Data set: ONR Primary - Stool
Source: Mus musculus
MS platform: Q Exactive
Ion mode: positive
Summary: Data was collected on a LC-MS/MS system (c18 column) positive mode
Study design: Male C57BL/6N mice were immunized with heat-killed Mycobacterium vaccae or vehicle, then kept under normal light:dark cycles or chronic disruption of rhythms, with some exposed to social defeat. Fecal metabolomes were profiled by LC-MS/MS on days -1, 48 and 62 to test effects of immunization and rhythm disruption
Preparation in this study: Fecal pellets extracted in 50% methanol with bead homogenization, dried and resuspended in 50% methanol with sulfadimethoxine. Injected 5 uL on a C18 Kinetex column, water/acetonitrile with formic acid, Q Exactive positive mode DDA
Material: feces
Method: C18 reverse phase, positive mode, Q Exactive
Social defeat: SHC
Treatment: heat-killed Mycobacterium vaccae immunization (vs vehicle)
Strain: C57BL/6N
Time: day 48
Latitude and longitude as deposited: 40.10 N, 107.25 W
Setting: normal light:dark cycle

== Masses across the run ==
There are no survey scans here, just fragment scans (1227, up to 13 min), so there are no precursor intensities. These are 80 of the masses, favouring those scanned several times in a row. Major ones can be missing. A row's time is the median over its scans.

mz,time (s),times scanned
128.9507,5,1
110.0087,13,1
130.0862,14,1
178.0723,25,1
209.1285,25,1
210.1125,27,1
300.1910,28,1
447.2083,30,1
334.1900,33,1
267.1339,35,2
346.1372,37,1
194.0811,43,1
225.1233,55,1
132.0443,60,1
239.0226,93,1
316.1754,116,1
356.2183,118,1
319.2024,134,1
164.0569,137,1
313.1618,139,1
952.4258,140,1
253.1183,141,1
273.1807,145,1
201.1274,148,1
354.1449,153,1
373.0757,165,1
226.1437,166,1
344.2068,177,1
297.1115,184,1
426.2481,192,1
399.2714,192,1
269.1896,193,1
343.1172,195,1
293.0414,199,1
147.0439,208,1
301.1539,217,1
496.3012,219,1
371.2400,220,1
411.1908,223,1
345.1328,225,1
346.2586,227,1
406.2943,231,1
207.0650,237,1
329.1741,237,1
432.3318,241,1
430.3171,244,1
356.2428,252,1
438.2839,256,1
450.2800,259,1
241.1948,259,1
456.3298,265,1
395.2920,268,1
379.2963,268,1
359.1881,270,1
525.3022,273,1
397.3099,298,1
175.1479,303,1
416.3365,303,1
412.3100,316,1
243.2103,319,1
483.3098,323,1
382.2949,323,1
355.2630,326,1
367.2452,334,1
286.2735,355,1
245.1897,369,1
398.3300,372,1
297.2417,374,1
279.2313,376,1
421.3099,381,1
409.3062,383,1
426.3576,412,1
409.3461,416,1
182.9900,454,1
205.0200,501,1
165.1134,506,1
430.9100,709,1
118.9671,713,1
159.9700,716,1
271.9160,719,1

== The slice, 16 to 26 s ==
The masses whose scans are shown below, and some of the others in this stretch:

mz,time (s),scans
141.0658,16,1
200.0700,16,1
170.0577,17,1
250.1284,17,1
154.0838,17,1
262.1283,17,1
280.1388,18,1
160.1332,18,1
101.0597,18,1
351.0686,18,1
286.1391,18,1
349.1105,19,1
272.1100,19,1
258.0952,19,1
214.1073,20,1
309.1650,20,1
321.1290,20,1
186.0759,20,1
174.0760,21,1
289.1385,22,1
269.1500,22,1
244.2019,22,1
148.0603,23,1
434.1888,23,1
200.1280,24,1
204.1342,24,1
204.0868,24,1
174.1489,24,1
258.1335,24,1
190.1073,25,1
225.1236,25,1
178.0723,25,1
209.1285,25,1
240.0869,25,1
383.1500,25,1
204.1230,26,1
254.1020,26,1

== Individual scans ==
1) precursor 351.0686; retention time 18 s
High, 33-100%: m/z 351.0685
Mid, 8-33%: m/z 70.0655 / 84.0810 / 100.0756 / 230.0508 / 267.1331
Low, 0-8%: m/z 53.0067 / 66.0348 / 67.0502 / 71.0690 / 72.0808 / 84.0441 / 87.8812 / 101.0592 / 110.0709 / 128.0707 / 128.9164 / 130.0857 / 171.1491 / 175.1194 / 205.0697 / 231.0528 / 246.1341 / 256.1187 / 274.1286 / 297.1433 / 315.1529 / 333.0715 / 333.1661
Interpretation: Low-mass fragments fit 128.0707 C6H10NO2+, 110.0709 C5H8N3+, 100.0756 C5H10NO+, 84.0810 C5H10N+, 84.0441 C4H6NO+, 72.0808 C4H10N+, 70.0655 C4H8N+. No confident formula. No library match.

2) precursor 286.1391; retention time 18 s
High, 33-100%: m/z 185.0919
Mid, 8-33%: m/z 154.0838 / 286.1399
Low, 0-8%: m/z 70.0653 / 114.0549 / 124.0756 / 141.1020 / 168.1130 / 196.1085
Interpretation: Composition C12H20N3O5+; not identified further. (p = 0.99).
Annotated peaks: 286.1399: C12H20N3O5+ precursor | 185.0919: C8H13N2O3+ | 114.0549: C5H8NO2+ | 70.0653: C4H8N+

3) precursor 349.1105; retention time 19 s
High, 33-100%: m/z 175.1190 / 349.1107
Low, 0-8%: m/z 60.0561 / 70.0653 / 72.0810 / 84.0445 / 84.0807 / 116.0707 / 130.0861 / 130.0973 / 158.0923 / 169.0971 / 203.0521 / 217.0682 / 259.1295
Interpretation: Neutral losses: C5H8O4 to 217.0682. Low-mass fragments fit 169.0971 C8H13N2O2+, 158.0923 C6H12N3O2+, 130.0973 C5H12N3O+, 130.0861 C6H12NO2+, 116.0707 C5H10NO2+, 84.0807 C5H10N+, 72.0810 C4H10N+, 70.0653 C4H8N+. No confident formula. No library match.

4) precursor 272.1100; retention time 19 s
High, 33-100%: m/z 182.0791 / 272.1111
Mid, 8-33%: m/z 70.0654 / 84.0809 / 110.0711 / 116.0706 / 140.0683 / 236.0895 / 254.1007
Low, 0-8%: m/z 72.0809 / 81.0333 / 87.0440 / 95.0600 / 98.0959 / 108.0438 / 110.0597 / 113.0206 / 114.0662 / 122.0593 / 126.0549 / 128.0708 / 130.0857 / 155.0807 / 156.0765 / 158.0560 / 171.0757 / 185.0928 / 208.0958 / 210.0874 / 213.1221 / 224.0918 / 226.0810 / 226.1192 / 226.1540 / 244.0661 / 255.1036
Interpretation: Likely formula C10H19NO6 ([M+Na]+, ion C10H19NNaO6+). This scan alone may not settle the call. (p = 0.92).
Annotated peaks: 272.1111: C10H19NNaO6+ precursor | 254.1007: C10H17NNaO5+ (loss of H2O) | 182.0791: C7H13NNaO3+ (loss of C3H6O3) | 140.0683: C5H11NNaO2+ | 130.0857: C6H12NO2+ | 128.0708: C6H10NO2+ | 126.0549: C6H8NO2+ | 122.0593: C7H8NO+ | 116.0706: C5H10NO2+ | 113.0206: C3H6NaO3+ | 110.0597: C6H8NO+ | 108.0438: C6H6NO+ | 98.0959: C6H12N+ | 87.0440: C4H7O2+ | 84.0809: C5H10N+ | 81.0333: C5H5O+ | 72.0809: C4H10N+ | 70.0654: C4H8N+

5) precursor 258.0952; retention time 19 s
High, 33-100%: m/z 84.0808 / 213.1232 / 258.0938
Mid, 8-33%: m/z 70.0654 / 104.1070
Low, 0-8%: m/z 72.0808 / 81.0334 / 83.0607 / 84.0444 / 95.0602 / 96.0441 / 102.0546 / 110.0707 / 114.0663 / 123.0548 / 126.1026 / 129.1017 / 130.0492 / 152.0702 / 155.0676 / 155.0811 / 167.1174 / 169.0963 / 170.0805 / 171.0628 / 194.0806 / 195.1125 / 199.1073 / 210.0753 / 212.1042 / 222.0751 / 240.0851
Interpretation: Ion formula probably C9H17NNaO6+. Another ion of the same compound would help confirm this. (p = 0.81).
Annotated peaks: 258.0938: C9H17NNaO6+ precursor | 240.0851: C9H15NNaO5+ (loss of H2O) | 171.0628: C6H12NaO4+ (loss of C3H5NO2) | 170.0805: C8H12NO3+ | 130.0492: C5H8NO3+ | 104.1070: C5H14NO+ | 96.0441: C5H6NO+ | 84.0808: C5H10N+ | 84.0444: C4H6NO+ | 81.0334: C5H5O+ | 70.0654: C4H8N+

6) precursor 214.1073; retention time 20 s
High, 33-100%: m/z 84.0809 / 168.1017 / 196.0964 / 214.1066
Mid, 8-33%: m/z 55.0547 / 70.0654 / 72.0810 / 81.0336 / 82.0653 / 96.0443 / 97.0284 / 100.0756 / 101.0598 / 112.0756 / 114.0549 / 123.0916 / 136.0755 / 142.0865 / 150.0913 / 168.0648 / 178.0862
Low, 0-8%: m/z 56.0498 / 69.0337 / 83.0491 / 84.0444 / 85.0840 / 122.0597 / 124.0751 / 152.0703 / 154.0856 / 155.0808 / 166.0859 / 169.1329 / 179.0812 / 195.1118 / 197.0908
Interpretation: Composition C10H16NO4+; not identified further. (p = 1.00).
Annotated peaks: 214.1066: C10H16NO4+ precursor | 196.0964: C10H14NO3+ (loss of H2O) | 178.0862: C10H12NO2+ (loss of 2 H2O) | 168.1017: C9H14NO2+ (loss of CH2O2) | 168.0648: C8H10NO3+ (loss of C2H6O) | 166.0859: C9H12NO2+ (loss of CH4O2) | 154.0856: C8H12NO2+ (loss of C2H4O2) | 152.0703: C8H10NO2+ (loss of C2H6O2) | 150.0913: C9H12NO+ (loss of CH2O2 + H2O) | 142.0865: C7H12NO2+ (loss of C3H4O2) | 136.0755: C8H10NO+ (loss of C2H6O3) | 124.0751: C7H10NO+ (loss of C3H6O3) | 122.0597: C7H8NO+ (loss of C3H8O3) | 114.0549: C5H8NO2+ | 112.0756: C6H10NO+ | 101.0598: C5H9O2+ | 100.0756: C5H10NO+ | 97.0284: C5H5O2+ | 96.0443: C5H6NO+ | 84.0809: C5H10N+ | 84.0444: C4H6NO+ | 83.0491: C5H7O+ | 82.0653: C5H8N+ | 81.0336: C5H5O+ | 72.0810: C4H10N+ | 70.0654: C4H8N+ | 69.0337: C4H5O+ | 56.0498: C3H6N+ | 55.0547: C4H7+

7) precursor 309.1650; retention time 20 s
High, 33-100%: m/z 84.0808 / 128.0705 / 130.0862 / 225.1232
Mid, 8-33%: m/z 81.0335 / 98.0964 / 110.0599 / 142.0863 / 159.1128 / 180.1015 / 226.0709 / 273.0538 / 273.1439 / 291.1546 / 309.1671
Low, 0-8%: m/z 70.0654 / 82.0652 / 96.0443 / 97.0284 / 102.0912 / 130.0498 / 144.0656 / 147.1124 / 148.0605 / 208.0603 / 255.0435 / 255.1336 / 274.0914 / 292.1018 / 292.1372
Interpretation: [M+H]+ of C12H24N2O7. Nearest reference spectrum fructosyl-lysine, NC(CCCCNCC(=O)C(O)C(O)C(O)CO)C(=O)O; the fit is partial, so an isomer is as likely.
Annotated peaks: 309.1671: C12H25N2O7+ precursor | 291.1546: C12H23N2O6+ (loss of H2O) | 273.1439: C12H21N2O5+ (loss of 2 H2O) | 255.1336: C12H19N2O4+ (loss of 3 H2O) | 225.1232: C11H17N2O3+ | 180.1015: C10H14NO2+ | 159.1128: C7H15N2O2+ | 147.1124: C6H15N2O2+ | 144.0656: C6H10NO3+ | 130.0862: C6H12NO2+ | 128.0705: C6H10NO2+ | 110.0599: C6H8NO+ | 98.0964: C6H12N+ | 96.0443: C5H6NO+ | 84.0808: C5H10N+ | 82.0652: C5H8N+ | 81.0335: C5H5O+

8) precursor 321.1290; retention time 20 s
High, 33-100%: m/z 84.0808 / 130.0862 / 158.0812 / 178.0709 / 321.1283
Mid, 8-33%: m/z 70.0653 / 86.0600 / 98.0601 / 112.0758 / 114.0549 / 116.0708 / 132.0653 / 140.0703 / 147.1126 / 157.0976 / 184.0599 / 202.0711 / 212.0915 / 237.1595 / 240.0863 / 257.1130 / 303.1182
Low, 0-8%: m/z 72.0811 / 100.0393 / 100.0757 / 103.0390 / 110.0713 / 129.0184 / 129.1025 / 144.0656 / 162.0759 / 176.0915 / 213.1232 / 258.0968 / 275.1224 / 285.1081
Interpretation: Likely formula C12H20N2O8 ([M+H]+, ion C12H21N2O8+). (p = 0.94).
Candidates for C12H20N2O8 [M+H]+, with the chance of each: Mugineic acid, O=C(O)C(O)CCNC(C(=O)O)C(O)CN1CCC1C(=O)O, p=14% | none of these, p=86%
Annotated peaks: 321.1283: C12H21N2O8+ precursor | 303.1182: C12H19N2O7+ (loss of H2O) | 285.1081: C12H17N2O6+ (loss of 2 H2O) | 275.1224: C11H19N2O6+ (loss of CH2O2) | 258.0968: C11H16NO6+ (loss of CH5NO2) | 257.1130: C11H17N2O5+ (loss of CH2O2 + H2O) | 240.0863: C11H14NO5+ | 213.1232: C10H17N2O3+ | 212.0915: C10H14NO4+ | 202.0711: C8H12NO5+ | 184.0599: C8H10NO4+ | 178.0709: C6H12NO5+ | 176.0915: C7H14NO4+ | 162.0759: C6H12NO4+ | 158.0812: C7H12NO3+ | 157.0976: C7H13N2O2+ | 147.1126: C6H15N2O2+ | 144.0656: C6H10NO3+ | 140.0703: C7H10NO2+ | 132.0653: C5H10NO3+ | 130.0862: C6H12NO2+ | 129.1025: C6H13N2O+ | 129.0184: C5H5O4+ | 116.0708: C5H10NO2+ | 114.0549: C5H8NO2+ | 112.0758: C6H10NO+ | 103.0390: C4H7O3+ | 100.0757: C5H10NO+ | 100.0393: C4H6NO2+ | 98.0601: C5H8NO+ | 86.0600: C4H8NO+ | 84.0808: C5H10N+ | 72.0811: C4H10N+ | 70.0653: C4H8N+

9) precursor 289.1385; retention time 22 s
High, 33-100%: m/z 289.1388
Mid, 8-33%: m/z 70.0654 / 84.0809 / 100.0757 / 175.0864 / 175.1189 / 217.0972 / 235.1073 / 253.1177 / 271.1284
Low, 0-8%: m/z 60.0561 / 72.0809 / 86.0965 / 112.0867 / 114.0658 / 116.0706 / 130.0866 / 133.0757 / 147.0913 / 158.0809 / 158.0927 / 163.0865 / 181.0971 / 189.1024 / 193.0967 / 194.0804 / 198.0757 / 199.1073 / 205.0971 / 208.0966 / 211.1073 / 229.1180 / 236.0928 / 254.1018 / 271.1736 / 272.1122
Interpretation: Likely formula C12H20N2O6 ([M+H]+, ion C12H21N2O6+). (p = 0.73).
Candidates for C12H20N2O6 [M+H]+, with the chance of each: 4-[6-(2,3,4-trihydroxybutyl)pyrazin-2-yl]butane-1,2,3-triol, OCC(O)C(O)Cc1cncc(CC(O)C(O)CO)n1, p=10% | 4-[5-(2,3,4-trihydroxybutyl)pyrazin-2-yl]butane-1,2,3-triol, OCC(O)C(O)Cc1cnc(CC(O)C(O)CO)cn1 (in silico), p=5% | 1-[5-(3,4-dihydroxybutyl)pyrazin-2-yl]butane-1,2,3,4-tetrol, OCC(O)CCc1cnc(C(O)C(O)C(O)CO)cn1, p=5% | OCC(O)CC(O)c1cnc(CC(O)C(O)CO)cn1, p=4% | none of these, p=76%
Annotated peaks: 289.1388: C12H21N2O6+ precursor | 272.1122: C12H18NO6+ (loss of NH3) | 271.1284: C12H19N2O5+ (loss of H2O) | 254.1018: C12H16NO5+ (loss of H2O + NH3) | 253.1177: C12H17N2O4+ (loss of 2 H2O) | 236.0928: C12H14NO4+ (loss of 2 H2O + NH3) | 235.1073: C12H15N2O3+ (loss of 3 H2O) | 229.1180: C10H17N2O4+ (loss of C2H4O2) | 217.0972: C12H13N2O2+ | 211.1073: C10H15N2O3+ (loss of C2H6O3) | 208.0966: C11H14NO3+ | 205.0971: C11H13N2O2+ | 199.1073: C9H15N2O3+ (loss of C3H6O3) | 198.0757: C9H12NO4+ (loss of C3H9NO2) | 194.0804: C10H12NO3+ | 193.0967: C10H13N2O2+ | 189.1024: C11H13N2O+ | 181.0971: C9H13N2O2+ | 175.0864: C10H11N2O+ | 163.0865: C9H11N2O+ | 158.0809: C7H12NO3+ | 147.0913: C9H11N2+ | 133.0757: C8H9N2+ | 130.0866: C6H12NO2+ | 116.0706: C5H10NO2+ | 100.0757: C5H10NO+ | 86.0965: C5H12N+ | 84.0809: C5H10N+ | 72.0809: C4H10N+ | 70.0654: C4H8N+

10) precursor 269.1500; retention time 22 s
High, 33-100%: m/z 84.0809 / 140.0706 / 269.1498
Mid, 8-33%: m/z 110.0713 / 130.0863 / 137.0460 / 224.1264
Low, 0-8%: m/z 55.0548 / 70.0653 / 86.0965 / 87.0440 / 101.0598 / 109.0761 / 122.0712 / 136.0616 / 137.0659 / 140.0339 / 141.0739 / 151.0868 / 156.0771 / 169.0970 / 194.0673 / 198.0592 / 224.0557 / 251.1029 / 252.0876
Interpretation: Low-mass fragments fit 140.0706 C7H10NO2+, 130.0863 C6H12NO2+, 110.0713 C5H8N3+, 84.0809 C5H10N+, 70.0653 C4H8N+. Tentative formulas, best first: C13H21N2O4+ 0.09. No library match.

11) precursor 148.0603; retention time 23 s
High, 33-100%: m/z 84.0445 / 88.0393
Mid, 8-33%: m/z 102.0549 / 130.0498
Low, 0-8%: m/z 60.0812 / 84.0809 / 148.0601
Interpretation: Composition C5H10NO4+; not identified further. (p = 1.00). Class: Carboxylic acids and derivatives.
Annotated peaks: 148.0601: C5H10NO4+ precursor | 130.0498: C5H8NO3+ (loss of H2O) | 102.0549: C4H8NO2+ (loss of CH2O2) | 88.0393: C3H6NO2+ (loss of C2H4O2) | 84.0445: C4H6NO+ (loss of CH2O2 + H2O) | 60.0812: C3H10N+ (loss of C2O4)

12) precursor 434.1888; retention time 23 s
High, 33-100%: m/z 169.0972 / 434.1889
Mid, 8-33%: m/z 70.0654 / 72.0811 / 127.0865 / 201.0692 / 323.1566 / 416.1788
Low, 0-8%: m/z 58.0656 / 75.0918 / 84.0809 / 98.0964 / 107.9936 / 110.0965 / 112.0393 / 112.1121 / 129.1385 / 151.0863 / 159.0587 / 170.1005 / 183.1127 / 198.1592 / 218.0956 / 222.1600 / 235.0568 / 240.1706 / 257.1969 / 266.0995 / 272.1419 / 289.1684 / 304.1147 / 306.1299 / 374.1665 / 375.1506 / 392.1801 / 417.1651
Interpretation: Likely formula C17H31N5O4S2 ([M+H]+, ion C17H32N5O4S2+). (p = 0.87).
Annotated peaks: 434.1889: C17H32N5O4S2+ precursor | 416.1788: C17H30N5O3S2+ (loss of H2O) | 375.1506: C15H27N4O3S2+ (loss of C2H5NO) | 374.1665: C15H28N5O2S2+ (loss of C2H4O2) | 323.1566: C12H27N4O2S2+ | 306.1299: C12H24N3O2S2+ | 304.1147: C12H22N3O2S2+ | 289.1684: C12H25N4O2S+ | 272.1419: C12H22N3O2S+ | 266.0995: C9H20N3O2S2+ | 257.1969: C12H25N4O2+ | 240.1706: C12H22N3O2+ | 222.1600: C12H20N3O+ | 198.1592: C10H20N3O+ | 183.1127: C9H15N2O2+ | 169.0972: C8H13N2O2+ | 159.0587: C6H11N2OS+ | 151.0863: C8H11N2O+ | 129.1385: C7H17N2+ | 127.0865: C6H11N2O+ | 112.1121: C7H14N+ | 112.0393: C5H6NO2+ | 110.0965: C7H12N+ | 107.9936: C2H6NS2+ | 98.0964: C6H12N+ | 84.0809: C5H10N+ | 75.0918: C3H11N2+ | 72.0811: C4H10N+ | 70.0654: C4H8N+ | 58.0656: C3H8N+

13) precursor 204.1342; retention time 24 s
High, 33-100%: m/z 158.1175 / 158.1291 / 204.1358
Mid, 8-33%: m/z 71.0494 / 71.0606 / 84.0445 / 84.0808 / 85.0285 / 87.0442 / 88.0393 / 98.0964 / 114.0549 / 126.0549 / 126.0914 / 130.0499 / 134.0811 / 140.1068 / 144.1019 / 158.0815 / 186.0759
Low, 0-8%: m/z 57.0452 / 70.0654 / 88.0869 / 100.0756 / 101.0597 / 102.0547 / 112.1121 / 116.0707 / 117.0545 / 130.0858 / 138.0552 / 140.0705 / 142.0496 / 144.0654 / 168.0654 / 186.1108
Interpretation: Neutral losses: CH2O2 to 158.1291. Low-mass fragments fit 158.1175 C8H16NO2+, 158.0815 C7H12NO3+, 144.1019 C7H14NO2+, 144.0654 C6H10NO3+, 134.0811 C5H12NO3+, 130.0499 C5H8NO3+, 126.0914 C7H12NO+, 116.0707 C5H10NO2+, 114.0549 C5H8NO2+, 112.1121 C7H14N+, 102.0547 C4H8NO2+, 101.0597 C5H9O2+, 100.0756 C5H10NO+, 98.0964 C6H12N+, 88.0869 C3H10N3+, 88.0393 C3H6NO2+, 87.0442 C4H7O2+, 85.0285 C4H5O2+, 84.0808 C5H10N+, 84.0445 C4H6NO+, 71.0606 C3H7N2+, 71.0494 C4H7O+, 70.0654 C4H8N+, 57.0452 C2H5N2+. No confident formula. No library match.

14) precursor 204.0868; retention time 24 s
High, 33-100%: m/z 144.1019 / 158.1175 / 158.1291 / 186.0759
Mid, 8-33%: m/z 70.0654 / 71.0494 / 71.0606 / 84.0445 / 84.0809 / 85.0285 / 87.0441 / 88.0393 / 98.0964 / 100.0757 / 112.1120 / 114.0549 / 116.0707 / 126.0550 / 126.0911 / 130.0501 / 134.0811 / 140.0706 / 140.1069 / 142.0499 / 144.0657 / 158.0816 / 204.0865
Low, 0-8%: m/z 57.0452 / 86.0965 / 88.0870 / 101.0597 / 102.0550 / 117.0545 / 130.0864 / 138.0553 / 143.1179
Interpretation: Likely formula C8H13NO5 ([M+H]+, ion C8H14NO5+). (p = 0.75).
Annotated peaks: 204.0865: C8H14NO5+ precursor | 186.0759: C8H12NO4+ (loss of H2O) | 158.0816: C7H12NO3+ (loss of CH2O2) | 144.0657: C6H10NO3+ (loss of C2H4O2) | 142.0499: C6H8NO3+ (loss of C2H6O2) | 140.0706: C7H10NO2+ (loss of CH2O2 + H2O) | 138.0553: C7H8NO2+ | 134.0811: C5H12NO3+ (loss of C3H2O2) | 130.0864: C6H12NO2+ (loss of C2H2O3) | 130.0501: C5H8NO3+ (loss of C3H6O2) | 126.0911: C7H12NO+ (loss of CH2O4) | 126.0550: C6H8NO2+ (loss of C2H6O3) | 117.0545: C5H9O3+ (loss of C3H5NO2) | 116.0707: C5H10NO2+ (loss of C3H4O3) | 114.0549: C5H8NO2+ (loss of C3H6O3) | 102.0550: C4H8NO2+ | 101.0597: C5H9O2+ | 100.0757: C5H10NO+ | 98.0964: C6H12N+ | 88.0393: C3H6NO2+ | 87.0441: C4H7O2+ | 86.0965: C5H12N+ | 85.0285: C4H5O2+ | 84.0809: C5H10N+ | 84.0445: C4H6NO+ | 71.0494: C4H7O+ | 70.0654: C4H8N+

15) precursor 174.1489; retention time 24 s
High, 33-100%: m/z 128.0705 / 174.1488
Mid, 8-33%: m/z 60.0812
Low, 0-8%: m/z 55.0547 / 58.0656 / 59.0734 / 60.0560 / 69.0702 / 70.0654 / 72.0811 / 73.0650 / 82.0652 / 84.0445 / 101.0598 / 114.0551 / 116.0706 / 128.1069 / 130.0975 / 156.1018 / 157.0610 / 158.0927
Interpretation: Composition C9H20NO2+; not identified further. (p = 0.99).
Annotated peaks: 174.1488: C9H20NO2+ precursor | 128.1069: C7H14NO+ (loss of C2H6O) | 116.0706: C5H10NO2+ (loss of C4H10) | 82.0652: C5H8N+ | 73.0650: C4H9O+ | 70.0654: C4H8N+ | 69.0702: C5H9+ | 60.0812: C3H10N+ | 58.0656: C3H8N+ | 55.0547: C4H7+

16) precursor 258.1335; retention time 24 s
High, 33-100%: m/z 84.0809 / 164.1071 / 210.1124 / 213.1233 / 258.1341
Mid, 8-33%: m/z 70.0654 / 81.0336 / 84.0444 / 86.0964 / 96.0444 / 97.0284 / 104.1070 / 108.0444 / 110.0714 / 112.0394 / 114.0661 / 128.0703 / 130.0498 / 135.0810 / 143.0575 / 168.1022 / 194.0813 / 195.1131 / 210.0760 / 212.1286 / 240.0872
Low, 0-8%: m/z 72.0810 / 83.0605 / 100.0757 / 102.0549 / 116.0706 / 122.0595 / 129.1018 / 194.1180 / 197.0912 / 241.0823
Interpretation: Composition C12H20NO5+; not identified further. (p = 0.95). Class: Carboxylic acids and derivatives.
Annotated peaks: 258.1341: C12H20NO5+ precursor | 212.1286: C11H18NO3+ (loss of CH2O2) | 210.1124: C11H16NO3+ (loss of CH4O2) | 210.0760: C10H12NO4+ | 194.1180: C11H16NO2+ (loss of CH2O2 + H2O) | 194.0813: C10H12NO3+ | 168.1022: C9H14NO2+ (loss of C3H6O3) | 164.1071: C10H14NO+ (loss of C2H6O4) | 135.0810: C9H11O+ | 130.0498: C5H8NO3+ | 128.0703: C6H10NO2+ | 122.0595: C7H8NO+ | 116.0706: C5H10NO2+ | 112.0394: C5H6NO2+ | 108.0444: C6H6NO+ | 104.1070: C5H14NO+ | 102.0549: C4H8NO2+ | 100.0757: C5H10NO+ | 97.0284: C5H5O2+ | 96.0444: C5H6NO+ | 86.0964: C5H12N+ | 84.0809: C5H10N+ | 84.0444: C4H6NO+ | 81.0336: C5H5O+ | 72.0810: C4H10N+ | 70.0654: C4H8N+

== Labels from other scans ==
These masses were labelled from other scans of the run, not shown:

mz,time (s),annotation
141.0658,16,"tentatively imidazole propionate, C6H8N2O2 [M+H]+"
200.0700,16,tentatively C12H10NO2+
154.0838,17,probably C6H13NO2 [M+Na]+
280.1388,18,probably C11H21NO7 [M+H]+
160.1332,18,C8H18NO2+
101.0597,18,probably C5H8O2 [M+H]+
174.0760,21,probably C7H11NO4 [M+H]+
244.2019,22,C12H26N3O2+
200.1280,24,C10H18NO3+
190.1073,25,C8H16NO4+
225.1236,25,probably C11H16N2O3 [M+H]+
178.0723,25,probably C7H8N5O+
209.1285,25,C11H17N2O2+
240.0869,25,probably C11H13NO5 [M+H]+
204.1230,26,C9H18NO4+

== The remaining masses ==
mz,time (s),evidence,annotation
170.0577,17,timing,probably [M+K]+ of the molecule that gives 154.0838 (C6H13NO2)
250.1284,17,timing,probably [M+H]+ of the molecule that gives 272.1100 (C10H19NO6)
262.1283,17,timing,probably [M+H-H2O]+ of the molecule that gives 280.1388 (C11H21NO7)
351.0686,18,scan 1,unlabelled
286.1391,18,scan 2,C12H20N3O5+
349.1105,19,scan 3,unlabelled
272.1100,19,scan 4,probably C10H19NO6 [M+Na]+
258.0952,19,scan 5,tentatively C9H17NNaO6+
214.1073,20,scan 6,C10H16NO4+
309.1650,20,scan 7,"tentatively fructosyl-lysine or an isomer, C12H24N2O7 [M+H]+"
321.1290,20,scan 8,probably C12H20N2O8 [M+H]+
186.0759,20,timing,probably [M+H-H2O]+ of the molecule that gives 204.0868 (C8H13NO5)
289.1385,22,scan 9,probably C12H20N2O6 [M+H]+
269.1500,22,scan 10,unlabelled
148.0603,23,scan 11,C5H10NO4+
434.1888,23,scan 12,probably C17H31N5O4S2 [M+H]+
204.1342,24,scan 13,unlabelled
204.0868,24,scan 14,probably C8H13NO5 [M+H]+
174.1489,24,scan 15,C9H20NO2+
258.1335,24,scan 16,C12H20NO5+
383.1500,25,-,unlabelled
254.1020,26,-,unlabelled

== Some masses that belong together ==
- At 17 s, 2 masses probably come from one molecule, C6H13NO2: 154.0838 [M+Na]+ and 170.0577 [M+K]+.
- At 18 s, 2 masses probably come from one molecule, C11H21NO7: 280.1388 [M+H]+ and 262.1283 [M+H-H2O]+.
- At 19 s, 2 masses probably come from one molecule, C10H19NO6: 272.1100 [M+Na]+ and 250.1284 [M+H]+.
- At 24 s, 2 masses probably come from one molecule, C8H13NO5: 204.0868 [M+H]+ and 186.0759 [M+H-H2O]+.